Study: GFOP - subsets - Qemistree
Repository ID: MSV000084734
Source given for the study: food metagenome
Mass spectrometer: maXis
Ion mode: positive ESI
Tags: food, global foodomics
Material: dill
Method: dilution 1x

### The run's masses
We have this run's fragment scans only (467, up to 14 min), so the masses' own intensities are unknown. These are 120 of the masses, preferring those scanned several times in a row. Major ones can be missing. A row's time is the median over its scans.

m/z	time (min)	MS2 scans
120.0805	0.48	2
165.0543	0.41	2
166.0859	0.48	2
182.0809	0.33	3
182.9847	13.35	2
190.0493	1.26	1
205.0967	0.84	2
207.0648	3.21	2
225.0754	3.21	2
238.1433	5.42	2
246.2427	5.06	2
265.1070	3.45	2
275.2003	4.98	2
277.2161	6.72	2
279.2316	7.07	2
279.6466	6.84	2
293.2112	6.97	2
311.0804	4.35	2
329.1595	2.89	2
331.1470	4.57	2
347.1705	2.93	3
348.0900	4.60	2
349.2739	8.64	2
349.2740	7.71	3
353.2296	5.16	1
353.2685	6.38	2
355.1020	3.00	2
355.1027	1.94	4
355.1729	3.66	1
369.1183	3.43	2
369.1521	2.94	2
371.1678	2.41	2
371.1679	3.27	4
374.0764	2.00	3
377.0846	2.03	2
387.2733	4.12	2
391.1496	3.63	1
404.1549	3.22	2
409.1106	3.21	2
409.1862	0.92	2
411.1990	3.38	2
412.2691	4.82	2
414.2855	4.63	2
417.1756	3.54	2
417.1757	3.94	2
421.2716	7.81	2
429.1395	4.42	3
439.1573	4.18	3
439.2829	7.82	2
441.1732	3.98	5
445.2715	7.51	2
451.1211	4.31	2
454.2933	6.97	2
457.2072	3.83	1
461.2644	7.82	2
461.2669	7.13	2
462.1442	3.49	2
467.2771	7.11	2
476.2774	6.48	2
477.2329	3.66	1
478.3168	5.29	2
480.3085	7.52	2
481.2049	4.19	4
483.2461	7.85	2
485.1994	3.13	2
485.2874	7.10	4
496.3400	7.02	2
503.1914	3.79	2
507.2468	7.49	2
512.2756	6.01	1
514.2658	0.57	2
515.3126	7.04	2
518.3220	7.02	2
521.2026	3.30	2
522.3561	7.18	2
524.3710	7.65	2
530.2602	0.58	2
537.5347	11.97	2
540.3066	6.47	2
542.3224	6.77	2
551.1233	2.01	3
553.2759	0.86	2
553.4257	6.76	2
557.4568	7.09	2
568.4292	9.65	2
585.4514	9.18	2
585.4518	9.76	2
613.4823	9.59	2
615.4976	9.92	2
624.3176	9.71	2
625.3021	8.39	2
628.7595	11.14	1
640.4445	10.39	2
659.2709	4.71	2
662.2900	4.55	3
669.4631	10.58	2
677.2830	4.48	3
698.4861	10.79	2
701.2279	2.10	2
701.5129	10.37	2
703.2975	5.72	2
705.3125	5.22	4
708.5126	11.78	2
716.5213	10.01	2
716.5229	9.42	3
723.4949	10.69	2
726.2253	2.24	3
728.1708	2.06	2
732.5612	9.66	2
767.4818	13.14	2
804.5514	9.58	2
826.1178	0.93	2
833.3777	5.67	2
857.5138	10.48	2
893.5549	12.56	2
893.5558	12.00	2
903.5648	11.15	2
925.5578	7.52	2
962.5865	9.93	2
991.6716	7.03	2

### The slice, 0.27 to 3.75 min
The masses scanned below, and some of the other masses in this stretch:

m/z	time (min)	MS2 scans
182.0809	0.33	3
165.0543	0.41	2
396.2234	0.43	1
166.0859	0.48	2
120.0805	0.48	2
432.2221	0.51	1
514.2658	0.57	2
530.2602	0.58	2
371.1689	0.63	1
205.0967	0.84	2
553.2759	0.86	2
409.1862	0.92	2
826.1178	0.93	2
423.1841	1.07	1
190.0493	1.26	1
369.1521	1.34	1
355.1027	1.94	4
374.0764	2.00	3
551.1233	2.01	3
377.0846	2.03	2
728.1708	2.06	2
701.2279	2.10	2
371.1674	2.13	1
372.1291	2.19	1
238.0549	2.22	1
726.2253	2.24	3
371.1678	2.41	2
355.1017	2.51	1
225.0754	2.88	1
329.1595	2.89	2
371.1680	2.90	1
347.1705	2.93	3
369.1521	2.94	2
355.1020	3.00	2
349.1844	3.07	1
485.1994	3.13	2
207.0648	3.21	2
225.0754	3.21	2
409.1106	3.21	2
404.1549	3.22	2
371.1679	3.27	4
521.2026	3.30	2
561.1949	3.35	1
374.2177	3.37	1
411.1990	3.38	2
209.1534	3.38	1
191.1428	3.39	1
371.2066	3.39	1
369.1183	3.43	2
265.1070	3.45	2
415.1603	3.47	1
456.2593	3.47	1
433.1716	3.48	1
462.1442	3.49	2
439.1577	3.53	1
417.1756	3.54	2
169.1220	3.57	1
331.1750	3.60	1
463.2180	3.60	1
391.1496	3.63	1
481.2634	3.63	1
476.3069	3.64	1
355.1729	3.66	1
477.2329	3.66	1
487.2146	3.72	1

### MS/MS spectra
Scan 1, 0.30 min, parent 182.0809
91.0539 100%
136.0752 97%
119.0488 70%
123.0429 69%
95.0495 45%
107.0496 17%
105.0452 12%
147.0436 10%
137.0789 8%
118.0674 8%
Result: Neutral formula C9H11NO3 ([M+H]+); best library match Tyrosine, SMILES NC(Cc1ccc(O)cc1)C(=O)O. Class: Carboxylic acids and derivatives.
Peak assignments:
147.0436: C9H7O2+ (loss of H2O + NH3)
136.0752: C8H10NO+ tyrosine immonium
123.0429: C7H7O2+ (loss of C2H5NO)
119.0488: C8H7O+ (loss of CH5NO2)
107.0496: C7H7O+ hydroxybenzyl
95.0495: C6H7O+ (piece *c1ccc(O)cc1)
91.0539: C7H7+ benzyl/tropylium

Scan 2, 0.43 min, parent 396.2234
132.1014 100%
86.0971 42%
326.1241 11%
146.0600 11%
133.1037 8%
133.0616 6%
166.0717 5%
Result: Ranked ion formulas (unconfirmed): C17H34NO9+, score 0.63; C18H38NO4S2+, score 0.14. Fragments with one fitting formula: 86.0971 C5H12N+. Often a marker: 86.0971 (leucine or isoleucine immonium); isomers are possible.

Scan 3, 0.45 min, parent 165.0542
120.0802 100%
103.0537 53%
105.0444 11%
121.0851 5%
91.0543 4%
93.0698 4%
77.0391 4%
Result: Appears at about the same time as scan 1, and the two masses fit one molecule, C9H11NO3, as [M+H]+ there and [M+H-NH3]+ here. From this scan alone: Fragments with one fitting formula: 105.0444 C6H5N2+, 103.0537 C8H7+.

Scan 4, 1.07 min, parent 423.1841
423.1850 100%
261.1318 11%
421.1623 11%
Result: C16H32NaO11+; most likely C16H32O11 as [M+Na]+. No structure assigned. Estimated probability 0.97.
Structure candidates for C16H32O11 [M+Na]+, most likely first:
OCCOCCOCCOCCOCCOC1OC(CO)C(O)C(O)C1O (in silico): 14%
not listed: 86%

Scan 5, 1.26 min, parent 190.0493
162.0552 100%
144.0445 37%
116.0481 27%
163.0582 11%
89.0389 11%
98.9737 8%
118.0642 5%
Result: Likely Kynurenic acid, O=C(O)c1cc(=O)c2ccccc2[nH]1 (C10H7NO3, [M+H]+). Estimated probability 0.79. Class: Quinolines and derivatives.
Peak assignments:
162.0552: C9H8NO2+ (loss of CO)
144.0445: C9H6NO+ (loss of CH2O2)
118.0642: C8H8N+ (loss of C2O3)
89.0389: C7H5+
Structure candidates for C10H7NO3 [M+H]+, most likely first:
Kynurenic acid, O=C(O)c1cc(=O)c2ccccc2[nH]1: 79%
8-hydroxy-2-quinolinecarboxylic acid, O=C(O)c1ccc2cccc(O)c2n1: 5%
not listed: 16%

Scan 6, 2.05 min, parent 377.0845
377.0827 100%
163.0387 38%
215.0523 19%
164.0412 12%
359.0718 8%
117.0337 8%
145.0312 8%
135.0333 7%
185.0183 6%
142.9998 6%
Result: Likely Chlorogenic Acid, O=C(C=Cc1ccc(O)c(O)c1)OC1CC(O)(C(=O)O)CC(O)C1O (C16H18O9, [M+Na]+). Estimated probability 0.72. Class: Organooxygen compounds.
Peak assignments:
377.0827: C16H18NaO9+ (precursor)
359.0718: C16H16NaO8+ (loss of H2O)
215.0523: C7H12NaO6+
163.0387: C9H7O3+ caffeoyl acylium
117.0337: C8H5O+
Structure candidates for C16H18O9 [M+Na]+, most likely first:
Chlorogenic Acid, O=C(C=Cc1ccc(O)c(O)c1)OC1CC(O)(C(=O)O)CC(O)C1O: 72%
Cryptochlorogenic acid, O=C(C=Cc1ccc(O)c(O)c1)OC1C(O)CC(O)(C(=O)O)CC1O: 5%
1-Caffeoylquinic acid, O=C(C=Cc1ccc(O)c(O)c1)OC1(C(=O)O)CC(O)C(O)C(O)C1: 3%
not listed: 20%

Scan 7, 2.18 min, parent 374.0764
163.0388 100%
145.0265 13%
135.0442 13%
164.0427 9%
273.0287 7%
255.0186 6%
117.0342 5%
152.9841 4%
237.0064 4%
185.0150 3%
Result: Unknown.

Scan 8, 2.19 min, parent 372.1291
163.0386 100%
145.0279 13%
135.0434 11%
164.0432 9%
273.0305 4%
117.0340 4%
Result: C16H22NO9+; most likely C16H18O9 as [M+NH4]+. No structure assigned. Estimated probability 0.98. Class: Cinnamic acids and derivatives.
Peak assignments:
163.0386: C9H7O3+
145.0279: C9H5O2+
135.0434: C8H7O2+

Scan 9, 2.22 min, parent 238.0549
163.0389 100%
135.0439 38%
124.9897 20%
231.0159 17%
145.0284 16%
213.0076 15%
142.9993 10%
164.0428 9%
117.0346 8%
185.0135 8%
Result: Reads as calcium adduct ion (CaC7H18O4S+). Estimated probability 0.79.

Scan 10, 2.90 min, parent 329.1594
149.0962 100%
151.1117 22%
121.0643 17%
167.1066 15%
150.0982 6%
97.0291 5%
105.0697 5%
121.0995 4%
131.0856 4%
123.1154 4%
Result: C16H25O7+; most likely C16H24O7 as [M+H]+. No structure assigned. Estimated probability 0.80.
Peak assignments:
167.1066: C10H15O2+
151.1117: C10H15O+
149.0962: C10H13O+
131.0856: C10H11+
121.0643: C8H9O+
105.0697: C8H9+
97.0291: C5H5O2+

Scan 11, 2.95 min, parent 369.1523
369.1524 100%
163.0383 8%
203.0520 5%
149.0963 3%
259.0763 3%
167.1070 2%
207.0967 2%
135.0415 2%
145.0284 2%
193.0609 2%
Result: Tentative composition C16H26NaO8+. Estimated probability 0.82.
Peak assignments:
369.1524: C16H26NaO8+ (precursor)
203.0520: C6H12NaO6+
167.1070: C10H15O2+
163.0383: C9H7O3+
149.0963: C10H13O+
145.0284: C9H5O2+
135.0415: C6H8NaO2+

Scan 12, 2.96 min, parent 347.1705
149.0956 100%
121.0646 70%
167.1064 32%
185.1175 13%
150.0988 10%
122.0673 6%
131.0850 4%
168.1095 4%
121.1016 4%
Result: Tentative composition C16H27O8+. Another ion of the same compound would help confirm this. Estimated probability 0.84.
Peak assignments:
185.1175: C10H17O3+
167.1064: C10H15O2+
149.0956: C10H13O+
131.0850: C10H11+
121.1016: C9H13+
121.0646: C8H9O+

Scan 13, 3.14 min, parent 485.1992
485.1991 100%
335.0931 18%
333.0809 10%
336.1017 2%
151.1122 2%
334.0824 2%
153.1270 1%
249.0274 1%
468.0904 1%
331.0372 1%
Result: C21H34NaO11+; most likely C21H34O11 as [M+Na]+. No structure assigned. Estimated probability 0.92.
Peak assignments:
485.1991: C21H34NaO11+ (precursor)
335.0931: C11H20NaO10+
333.0809: C13H17O10+
153.1270: C10H17O+
151.1122: C10H15O+

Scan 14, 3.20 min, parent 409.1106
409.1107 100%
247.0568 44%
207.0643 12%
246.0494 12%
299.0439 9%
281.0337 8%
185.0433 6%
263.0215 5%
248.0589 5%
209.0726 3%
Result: C17H22NaO10+; most likely C17H22O10 as [M+Na]+. No structure assigned. A better scan would help confirm this. Estimated probability 0.92.
Peak assignments:
409.1107: C17H22NaO10+ (precursor)
247.0568: C11H12NaO5+
246.0494: C11H11NaO5+•
207.0643: C11H11O4+
185.0433: C8H9O5+

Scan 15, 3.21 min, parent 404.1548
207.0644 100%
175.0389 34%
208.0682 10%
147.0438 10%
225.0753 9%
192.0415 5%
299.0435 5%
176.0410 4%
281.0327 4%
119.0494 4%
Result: Appears at about the same time as scan 14, and the two masses fit one molecule, C17H22O10, as [M+Na]+ there and [M+NH4]+ here. Sinapoylhexoside, COc1cc(C=CC(=O)OC2OC(CO)C(O)C(O)C2O)cc(OC)c1O or a close isomer (C17H22O10, [M+NH4]+). Estimated probability 0.95.
Peak assignments:
225.0753: C11H13O5+
207.0644: C11H11O4+
175.0389: C10H7O3+
147.0438: C9H7O2+
Structure candidates for C17H22O10 [M+NH4]+, most likely first:
Sinapoylhexoside, COc1cc(C=CC(=O)OC2OC(CO)C(O)C(O)C2O)cc(OC)c1O: 37%
Sinapic acid O-glucoside, COc1cc(C=CC(=O)O)cc(OC)c1OC1OC(CO)C(O)C(O)C1O: 13%
not listed: 50%

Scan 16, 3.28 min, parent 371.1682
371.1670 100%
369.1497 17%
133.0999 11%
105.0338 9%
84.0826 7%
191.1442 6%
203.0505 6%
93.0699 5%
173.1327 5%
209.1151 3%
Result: Losses from the precursor: C6H10O5 to 209.1151. Fragments with one fitting formula: 173.1327 C13H17+, 93.0699 C7H9+.

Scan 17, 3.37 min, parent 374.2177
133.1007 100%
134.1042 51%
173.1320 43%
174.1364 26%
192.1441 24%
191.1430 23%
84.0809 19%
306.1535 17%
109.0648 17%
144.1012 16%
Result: Tentative composition C18H32NO7+. Estimated probability 0.55.
Peak assignments:
306.1535: C13H24NO7+ (loss of C5H8)
191.1430: C13H19O+
173.1320: C13H17+
133.1007: C10H13+
109.0648: C7H9O+

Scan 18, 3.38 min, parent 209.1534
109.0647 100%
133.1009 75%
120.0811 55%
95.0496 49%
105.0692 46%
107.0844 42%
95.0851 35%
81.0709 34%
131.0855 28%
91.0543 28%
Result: Fragments with one fitting formula: 133.1009 C10H13+, 109.0647 C7H9O+, 105.0692 C8H9+, 95.0851 C7H11+, 95.0496 C6H7O+, 91.0543 C7H7+. Often a marker: 91.0543 (benzyl or tropylium); isomers are possible.

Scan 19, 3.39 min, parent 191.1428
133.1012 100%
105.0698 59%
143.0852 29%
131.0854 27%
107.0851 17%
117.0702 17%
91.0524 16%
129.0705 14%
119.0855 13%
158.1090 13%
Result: The ion is C13H19O+. Estimated probability 1.00.
Peak assignments:
158.1090: C12H14+•
143.0852: C11H11+
133.1012: C10H13+ (loss of C3H6O)
131.0854: C10H11+ (loss of C3H8O)
129.0705: C10H9+
119.0855: C9H11+ (loss of C4H8O)
117.0702: C9H9+ (loss of C4H10O)
107.0851: C8H11+ (loss of C5H8O)
105.0698: C8H9+ (loss of C5H10O)

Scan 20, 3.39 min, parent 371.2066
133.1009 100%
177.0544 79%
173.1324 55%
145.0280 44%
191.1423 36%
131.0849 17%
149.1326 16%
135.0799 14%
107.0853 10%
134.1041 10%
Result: The ion is C19H31O7+. A better scan would help confirm this. Estimated probability 0.92.
Peak assignments:
191.1423: C13H19O+
177.0544: C10H9O3+
173.1324: C13H17+
149.1326: C11H17+
145.0280: C9H5O2+
135.0799: C9H11O+
133.1009: C10H13+
131.0849: C10H11+
107.0853: C8H11+

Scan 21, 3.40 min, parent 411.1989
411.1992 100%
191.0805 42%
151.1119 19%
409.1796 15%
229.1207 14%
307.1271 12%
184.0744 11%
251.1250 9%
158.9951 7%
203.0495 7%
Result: Fragments with one fitting formula: 151.1119 C10H15O+.

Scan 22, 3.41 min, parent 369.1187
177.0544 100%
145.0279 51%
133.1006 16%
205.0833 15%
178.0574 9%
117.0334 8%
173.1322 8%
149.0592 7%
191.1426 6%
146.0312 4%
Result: Level 3: C17H20O9 | [M+H]+ | 4-Feruloylquinic acid or isomer | COc1cc(C=CC(=O)OC2C(O)CC(O)(C(=O)O)CC2O)ccc1O Could also be 3-O-Feruloylquinic acid (COc1cc(C=CC(=O)OC2CC(O)(C(=O)O)CC(O)C2O)ccc1O). Compound class: Organic oxygen compounds > Organooxygen compounds.
Peak assignments:
177.0544: C10H9O3+
149.0592: C9H9O2+
145.0279: C9H5O2+
117.0334: C8H5O+

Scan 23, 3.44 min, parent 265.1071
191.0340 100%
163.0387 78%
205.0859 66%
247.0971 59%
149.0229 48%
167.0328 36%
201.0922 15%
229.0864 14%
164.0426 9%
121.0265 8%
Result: The ion is C14H17O5+. Estimated probability 1.00. Class: Benzopyrans.
Peak assignments:
247.0971: C14H15O4+ (loss of H2O)
229.0864: C14H13O3+ (loss of 2 H2O)
205.0859: C12H13O3+ (loss of C2H4O2)
191.0340: C10H7O4+ (loss of C4H10O)
167.0328: C8H7O4+ (loss of C6H10O)
163.0387: C9H7O3+
149.0229: C8H5O3+

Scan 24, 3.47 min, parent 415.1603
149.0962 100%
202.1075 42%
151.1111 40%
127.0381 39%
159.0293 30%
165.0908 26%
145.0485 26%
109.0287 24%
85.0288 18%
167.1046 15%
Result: C19H27O10+; most likely C19H26O10 as [M+H]+. No structure assigned. Estimated probability 0.75.
Peak assignments:
165.0908: C10H13O2+
159.0293: C6H7O5+
151.1111: C10H15O+
149.0962: C10H13O+
145.0485: C6H9O4+
127.0381: C6H7O3+
109.0287: C6H5O2+
85.0288: C4H5O2+

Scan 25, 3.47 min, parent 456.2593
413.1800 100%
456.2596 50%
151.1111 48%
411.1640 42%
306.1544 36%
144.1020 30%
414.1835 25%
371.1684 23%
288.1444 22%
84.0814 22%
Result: Fragments with one fitting formula: 144.1020 C7H14NO2+, 84.0814 C5H10N+. Often a marker: 84.0814 (lysine or pipecolate immonium); isomers are possible.

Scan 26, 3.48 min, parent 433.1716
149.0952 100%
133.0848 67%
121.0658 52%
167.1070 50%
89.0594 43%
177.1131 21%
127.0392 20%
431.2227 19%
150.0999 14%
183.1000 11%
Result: Fragments with one fitting formula: 127.0392 C6H7O3+, 89.0594 C4H9O2+. Often a marker: 89.0594 (polyethylene glycol unit); isomers are possible.

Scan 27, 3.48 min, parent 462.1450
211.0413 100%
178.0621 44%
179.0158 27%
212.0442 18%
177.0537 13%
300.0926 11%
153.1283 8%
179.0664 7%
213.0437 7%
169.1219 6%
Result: Losses from the precursor: C6H10O5 to 300.0926.

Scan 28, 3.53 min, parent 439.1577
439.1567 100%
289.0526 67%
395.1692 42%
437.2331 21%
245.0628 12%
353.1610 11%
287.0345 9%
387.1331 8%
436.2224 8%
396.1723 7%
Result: C19H28NaO10+; most likely C19H28O10 as [M+Na]+. No structure assigned. Estimated probability 0.92.
Peak assignments:
439.1567: C19H28NaO10+ (precursor)
395.1692: C18H28NaO8+ (loss of CO2)
353.1610: C18H25O7+ (loss of CH3NaO3)
289.0526: C9H14NaO9+
245.0628: C8H14NaO7+

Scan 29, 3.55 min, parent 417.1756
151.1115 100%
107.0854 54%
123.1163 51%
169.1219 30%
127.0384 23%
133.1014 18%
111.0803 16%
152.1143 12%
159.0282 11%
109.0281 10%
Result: Elutes with scan 28, and the two masses fit one molecule, C19H28O10, as [M+Na]+ there and [M+H]+ here. The ion is then C19H29O10+.
Peak assignments:
169.1219: C10H17O2+
159.0282: C6H7O5+
151.1115: C10H15O+
133.1014: C10H13+
127.0384: C6H7O3+
123.1163: C9H15+
111.0803: C7H11O+
109.0281: C6H5O2+
107.0854: C8H11+

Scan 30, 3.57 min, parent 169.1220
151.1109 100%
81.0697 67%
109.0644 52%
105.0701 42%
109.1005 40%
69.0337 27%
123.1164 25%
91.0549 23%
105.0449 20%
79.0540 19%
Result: The ion is C10H17O2+. Estimated probability 1.00.
Peak assignments:
151.1109: C10H15O+ (loss of H2O)
123.1164: C9H15+ (loss of CH2O2)
109.1005: C8H13+ (loss of C2H4O2)
109.0644: C7H9O+ (loss of C3H8O)
105.0701: C8H9+
91.0549: C7H7+
81.0697: C6H9+ (loss of C4H8O2)
79.0540: C6H7+ (loss of C4H10O2)
69.0337: C4H5O+

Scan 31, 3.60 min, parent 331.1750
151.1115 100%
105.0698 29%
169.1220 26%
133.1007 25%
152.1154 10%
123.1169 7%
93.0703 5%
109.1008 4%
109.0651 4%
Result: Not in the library, but it fragments like 3,5,5-Trimethyl-4-[3-(beta-D-glucopyranosyloxy)butyl]-2-cyclohexene-1-one (CC1=CC(=O)CC(C)(C)C1CCC(C)OC1OC(CO)C(O)C(O)C1O) offset by -42.0470 = -C3H6. That gives C16H26O7 ([M+H]+). Treat the relationship as a lead only.
Peak assignments:
169.1220: C10H17O2+
151.1115: C10H15O+
133.1007: C10H13+
123.1169: C9H15+
109.1008: C8H13+
109.0651: C7H9O+
105.0698: C8H9+
93.0703: C7H9+

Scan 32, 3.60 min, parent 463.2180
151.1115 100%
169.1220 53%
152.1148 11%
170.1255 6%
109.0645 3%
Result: The ion is C21H35O11+. Estimated probability 0.99.
Peak assignments:
169.1220: C10H17O2+
151.1115: C10H15O+

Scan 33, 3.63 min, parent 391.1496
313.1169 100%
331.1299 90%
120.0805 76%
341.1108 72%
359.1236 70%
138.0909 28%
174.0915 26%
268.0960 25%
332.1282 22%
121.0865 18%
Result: C19H23N2O7+; most likely C19H22N2O7 as [M+H]+. No structure assigned. Estimated probability 0.71.
Peak assignments:
359.1236: C18H19N2O6+ (loss of CH4O)
341.1108: C18H17N2O5+
331.1299: C17H19N2O5+ (loss of C2H4O2)
313.1169: C17H17N2O4+ (loss of C2H6O3)
268.0960: C16H14NO3+
174.0915: C11H12NO+
138.0909: C8H12NO+
120.0805: C8H10N+

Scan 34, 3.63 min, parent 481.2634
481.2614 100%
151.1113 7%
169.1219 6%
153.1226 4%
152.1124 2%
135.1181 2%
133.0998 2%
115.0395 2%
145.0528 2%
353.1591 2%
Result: Tentative composition C20H42NaO11+. Another ion of the same compound would help confirm this.

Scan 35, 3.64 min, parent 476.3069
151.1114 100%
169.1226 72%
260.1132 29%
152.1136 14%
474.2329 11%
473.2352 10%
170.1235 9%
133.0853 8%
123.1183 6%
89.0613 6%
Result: The ion is C20H46NO11+. A better scan would help confirm this. Estimated probability 0.93.
Peak assignments:
260.1132: C11H18NO6+
169.1226: C10H17O2+
151.1114: C10H15O+
133.0853: C6H13O3+

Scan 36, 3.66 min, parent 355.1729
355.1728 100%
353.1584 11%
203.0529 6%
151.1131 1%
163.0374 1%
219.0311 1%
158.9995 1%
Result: Tentative composition C16H28NaO7+. A better scan would help confirm this.

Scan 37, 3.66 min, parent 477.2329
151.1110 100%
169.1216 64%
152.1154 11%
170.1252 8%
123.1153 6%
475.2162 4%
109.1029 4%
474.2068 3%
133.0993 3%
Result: C22H37O11+; most likely C22H36O11 as [M+H]+. No structure assigned. Estimated probability 0.89.
Peak assignments:
169.1216: C10H17O2+
151.1110: C10H15O+

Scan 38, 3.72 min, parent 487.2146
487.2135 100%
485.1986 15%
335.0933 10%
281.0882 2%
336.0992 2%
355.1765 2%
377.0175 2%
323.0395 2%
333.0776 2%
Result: C21H36NaO11+; most likely C21H36O11 as [M+Na]+. No structure assigned.

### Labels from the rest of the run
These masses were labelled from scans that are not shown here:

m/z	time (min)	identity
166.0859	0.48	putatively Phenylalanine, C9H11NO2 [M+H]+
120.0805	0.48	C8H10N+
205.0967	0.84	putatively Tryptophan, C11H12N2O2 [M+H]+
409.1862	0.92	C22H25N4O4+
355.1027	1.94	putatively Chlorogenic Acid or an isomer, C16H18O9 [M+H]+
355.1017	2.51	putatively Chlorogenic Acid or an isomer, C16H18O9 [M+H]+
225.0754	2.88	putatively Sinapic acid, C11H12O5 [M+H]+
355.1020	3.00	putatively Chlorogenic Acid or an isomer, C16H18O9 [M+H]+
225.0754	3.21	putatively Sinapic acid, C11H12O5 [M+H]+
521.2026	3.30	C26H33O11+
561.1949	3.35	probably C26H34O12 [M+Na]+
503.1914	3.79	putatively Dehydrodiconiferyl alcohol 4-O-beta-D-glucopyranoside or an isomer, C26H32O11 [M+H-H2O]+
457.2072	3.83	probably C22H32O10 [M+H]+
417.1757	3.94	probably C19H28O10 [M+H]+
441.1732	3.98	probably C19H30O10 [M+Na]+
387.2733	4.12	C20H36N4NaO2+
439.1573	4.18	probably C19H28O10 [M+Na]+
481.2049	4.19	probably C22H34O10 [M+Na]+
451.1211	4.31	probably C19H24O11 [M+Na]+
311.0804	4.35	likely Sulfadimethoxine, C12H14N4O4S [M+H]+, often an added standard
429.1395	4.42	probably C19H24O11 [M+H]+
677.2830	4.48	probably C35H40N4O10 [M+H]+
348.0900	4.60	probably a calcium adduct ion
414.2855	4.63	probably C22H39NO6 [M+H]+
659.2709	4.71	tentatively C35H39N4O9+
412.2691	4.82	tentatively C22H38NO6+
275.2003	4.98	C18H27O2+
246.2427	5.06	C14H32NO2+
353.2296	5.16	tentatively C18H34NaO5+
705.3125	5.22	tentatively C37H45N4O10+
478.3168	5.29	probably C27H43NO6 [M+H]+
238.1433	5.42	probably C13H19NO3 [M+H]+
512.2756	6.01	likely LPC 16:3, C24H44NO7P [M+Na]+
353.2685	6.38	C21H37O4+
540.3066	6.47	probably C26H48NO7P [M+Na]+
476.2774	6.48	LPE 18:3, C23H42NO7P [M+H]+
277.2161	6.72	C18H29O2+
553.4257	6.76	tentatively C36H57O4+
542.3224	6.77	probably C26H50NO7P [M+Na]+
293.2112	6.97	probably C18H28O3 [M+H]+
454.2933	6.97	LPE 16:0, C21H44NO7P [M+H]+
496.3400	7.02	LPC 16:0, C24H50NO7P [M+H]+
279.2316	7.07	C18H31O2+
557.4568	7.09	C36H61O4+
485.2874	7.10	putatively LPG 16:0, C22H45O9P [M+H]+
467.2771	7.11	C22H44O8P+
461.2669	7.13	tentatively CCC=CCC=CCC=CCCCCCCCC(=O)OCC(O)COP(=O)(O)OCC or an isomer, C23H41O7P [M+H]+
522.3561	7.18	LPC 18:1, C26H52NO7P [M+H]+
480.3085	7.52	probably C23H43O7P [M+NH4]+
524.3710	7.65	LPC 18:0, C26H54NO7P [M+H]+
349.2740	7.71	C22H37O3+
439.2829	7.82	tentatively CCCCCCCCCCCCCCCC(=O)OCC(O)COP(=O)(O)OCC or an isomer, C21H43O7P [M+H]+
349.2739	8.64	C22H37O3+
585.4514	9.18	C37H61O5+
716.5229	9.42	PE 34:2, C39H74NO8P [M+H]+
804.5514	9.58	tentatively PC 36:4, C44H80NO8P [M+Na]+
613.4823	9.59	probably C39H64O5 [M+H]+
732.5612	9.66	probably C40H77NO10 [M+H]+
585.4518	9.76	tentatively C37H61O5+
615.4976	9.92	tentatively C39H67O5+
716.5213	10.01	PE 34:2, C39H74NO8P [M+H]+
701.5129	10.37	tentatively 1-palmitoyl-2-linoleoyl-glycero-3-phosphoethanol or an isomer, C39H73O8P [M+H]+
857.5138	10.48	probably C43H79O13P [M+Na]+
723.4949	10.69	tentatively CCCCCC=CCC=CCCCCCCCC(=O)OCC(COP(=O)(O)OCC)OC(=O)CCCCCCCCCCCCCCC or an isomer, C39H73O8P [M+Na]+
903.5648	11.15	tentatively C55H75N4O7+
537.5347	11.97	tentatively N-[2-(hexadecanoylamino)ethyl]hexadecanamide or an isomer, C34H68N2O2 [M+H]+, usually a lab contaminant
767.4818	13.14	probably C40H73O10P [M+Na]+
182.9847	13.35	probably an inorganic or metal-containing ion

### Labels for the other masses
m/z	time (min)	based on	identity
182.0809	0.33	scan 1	putatively Tyrosine, C9H11NO3 [M+H]+
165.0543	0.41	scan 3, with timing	probably [M+H-NH3]+ of the molecule that gives 182.0809 (putatively Tyrosine)
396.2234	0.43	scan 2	unknown
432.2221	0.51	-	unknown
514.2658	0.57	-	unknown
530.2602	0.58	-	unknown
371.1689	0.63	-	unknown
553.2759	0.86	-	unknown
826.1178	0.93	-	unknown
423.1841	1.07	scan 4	probably C16H32O11 [M+Na]+
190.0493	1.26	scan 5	likely Kynurenic acid, C10H7NO3 [M+H]+
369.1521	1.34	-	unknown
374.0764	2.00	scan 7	unknown
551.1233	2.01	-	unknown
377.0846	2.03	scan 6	likely Chlorogenic Acid, C16H18O9 [M+Na]+
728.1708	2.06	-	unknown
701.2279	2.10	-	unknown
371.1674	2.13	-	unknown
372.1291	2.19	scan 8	probably C16H18O9 [M+NH4]+
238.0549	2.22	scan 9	probably a calcium adduct ion
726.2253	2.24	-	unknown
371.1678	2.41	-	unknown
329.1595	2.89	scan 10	probably C16H24O7 [M+H]+
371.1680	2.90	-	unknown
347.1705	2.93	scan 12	tentatively C16H27O8+
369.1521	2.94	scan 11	tentatively C16H26NaO8+
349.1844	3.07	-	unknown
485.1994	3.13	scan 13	probably C21H34O11 [M+Na]+
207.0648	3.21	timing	probably [M+H-H2O]+ of the molecule that gives 225.0754 (putatively Sinapic acid)
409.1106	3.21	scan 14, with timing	probably [M+Na]+ of the molecule that gives 404.1549 (Sinapoylhexoside or an isomer)
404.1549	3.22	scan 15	Sinapoylhexoside or an isomer, C17H22O10 [M+NH4]+
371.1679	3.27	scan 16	unknown
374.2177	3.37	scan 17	tentatively C18H32NO7+
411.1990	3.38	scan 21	unknown
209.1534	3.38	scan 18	unknown
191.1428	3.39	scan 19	C13H19O+
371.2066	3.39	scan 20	probably C19H31O7+
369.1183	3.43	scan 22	tentatively 4-Feruloylquinic acid or an isomer, C17H20O9 [M+H]+
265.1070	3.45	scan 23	C14H17O5+
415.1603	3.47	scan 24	probably C19H26O10 [M+H]+
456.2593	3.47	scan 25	unknown
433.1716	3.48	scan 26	unknown
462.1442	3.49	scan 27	unknown
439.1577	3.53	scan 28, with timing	probably [M+Na]+ of the molecule that gives 417.1756 (C19H28O10)
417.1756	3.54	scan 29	probably C19H28O10 [M+H]+
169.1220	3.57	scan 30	C10H17O2+
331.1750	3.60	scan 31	probably C16H26O7 [M+H]+
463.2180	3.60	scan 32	C21H35O11+
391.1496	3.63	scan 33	probably C19H22N2O7 [M+H]+
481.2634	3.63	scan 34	tentatively C20H42NaO11+
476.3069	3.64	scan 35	probably C20H46NO11+
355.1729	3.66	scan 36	tentatively C16H28NaO7+
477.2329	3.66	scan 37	probably C22H36O11 [M+H]+
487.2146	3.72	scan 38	probably C21H36O11 [M+Na]+
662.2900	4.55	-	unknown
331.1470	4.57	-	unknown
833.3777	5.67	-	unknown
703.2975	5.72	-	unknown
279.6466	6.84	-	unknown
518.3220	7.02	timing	probably [M+Na]+ of the molecule that gives 496.3400 (LPC 16:0)
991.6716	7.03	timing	probably [2M+H]+ of the molecule that gives 496.3400 (LPC 16:0)
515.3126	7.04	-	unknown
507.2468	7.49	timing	probably [M+2Na-H]+ of the molecule that gives 480.3085 (C23H43O7P)
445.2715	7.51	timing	probably [M+H-H2O]+ of the molecule that gives 480.3085 (C23H43O7P)
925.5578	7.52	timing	probably [2M+H]+ of the molecule that gives 480.3085 (C23H43O7P)
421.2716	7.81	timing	probably [M+H-H2O]+ of the molecule that gives 439.2829 (tentatively CCCCCCCCCCCCCCCC(=O)OCC(O)COP(=O)(O)OCC or an isomer)
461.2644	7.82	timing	probably [M+Na]+ of the molecule that gives 439.2829 (tentatively CCCCCCCCCCCCCCCC(=O)OCC(O)COP(=O)(O)OCC or an isomer)
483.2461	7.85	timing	probably [M+2Na-H]+ of the molecule that gives 439.2829 (tentatively CCCCCCCCCCCCCCCC(=O)OCC(O)COP(=O)(O)OCC or an isomer)
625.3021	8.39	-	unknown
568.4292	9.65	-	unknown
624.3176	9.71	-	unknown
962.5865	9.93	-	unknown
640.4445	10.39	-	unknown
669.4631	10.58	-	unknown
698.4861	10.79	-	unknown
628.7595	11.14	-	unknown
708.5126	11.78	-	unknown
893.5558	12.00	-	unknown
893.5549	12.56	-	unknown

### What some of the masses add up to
- At 0.33 min, 2 masses probably come from one molecule, putatively Tyrosine (C9H11NO3): 182.0809 [M+H]+ and 165.0543 [M+H-NH3]+.
- At 3.21 min, 2 masses probably come from one molecule, putatively Sinapic acid (C11H12O5): 225.0754 [M+H]+ and 207.0648 [M+H-H2O]+.
- At 3.22 min, 2 masses probably come from one molecule, Sinapoylhexoside or an isomer (C17H22O10): 404.1549 [M+NH4]+ and 409.1106 [M+Na]+.
- At 3.54 min, 2 masses probably come from one molecule, C19H28O10: 417.1756 [M+H]+ and 439.1577 [M+Na]+.
- At 7.02 min, 3 masses probably come from one molecule, LPC 16:0 (C24H50NO7P): 496.3400 [M+H]+, 518.3220 [M+Na]+ and 991.6716 [2M+H]+.
- At 7.52 min, 4 masses probably come from one molecule, C23H43O7P: 480.3085 [M+NH4]+, 445.2715 [M+H-H2O]+, 507.2468 [M+2Na-H]+ and 925.5578 [2M+H]+.
- At 7.82 min, 4 masses probably come from one molecule, tentatively CCCCCCCCCCCCCCCC(=O)OCC(O)COP(=O)(O)OCC or an isomer (C21H43O7P): 439.2829 [M+H]+, 461.2644 [M+Na]+, 421.2716 [M+H-H2O]+ and 483.2461 [M+2Na-H]+.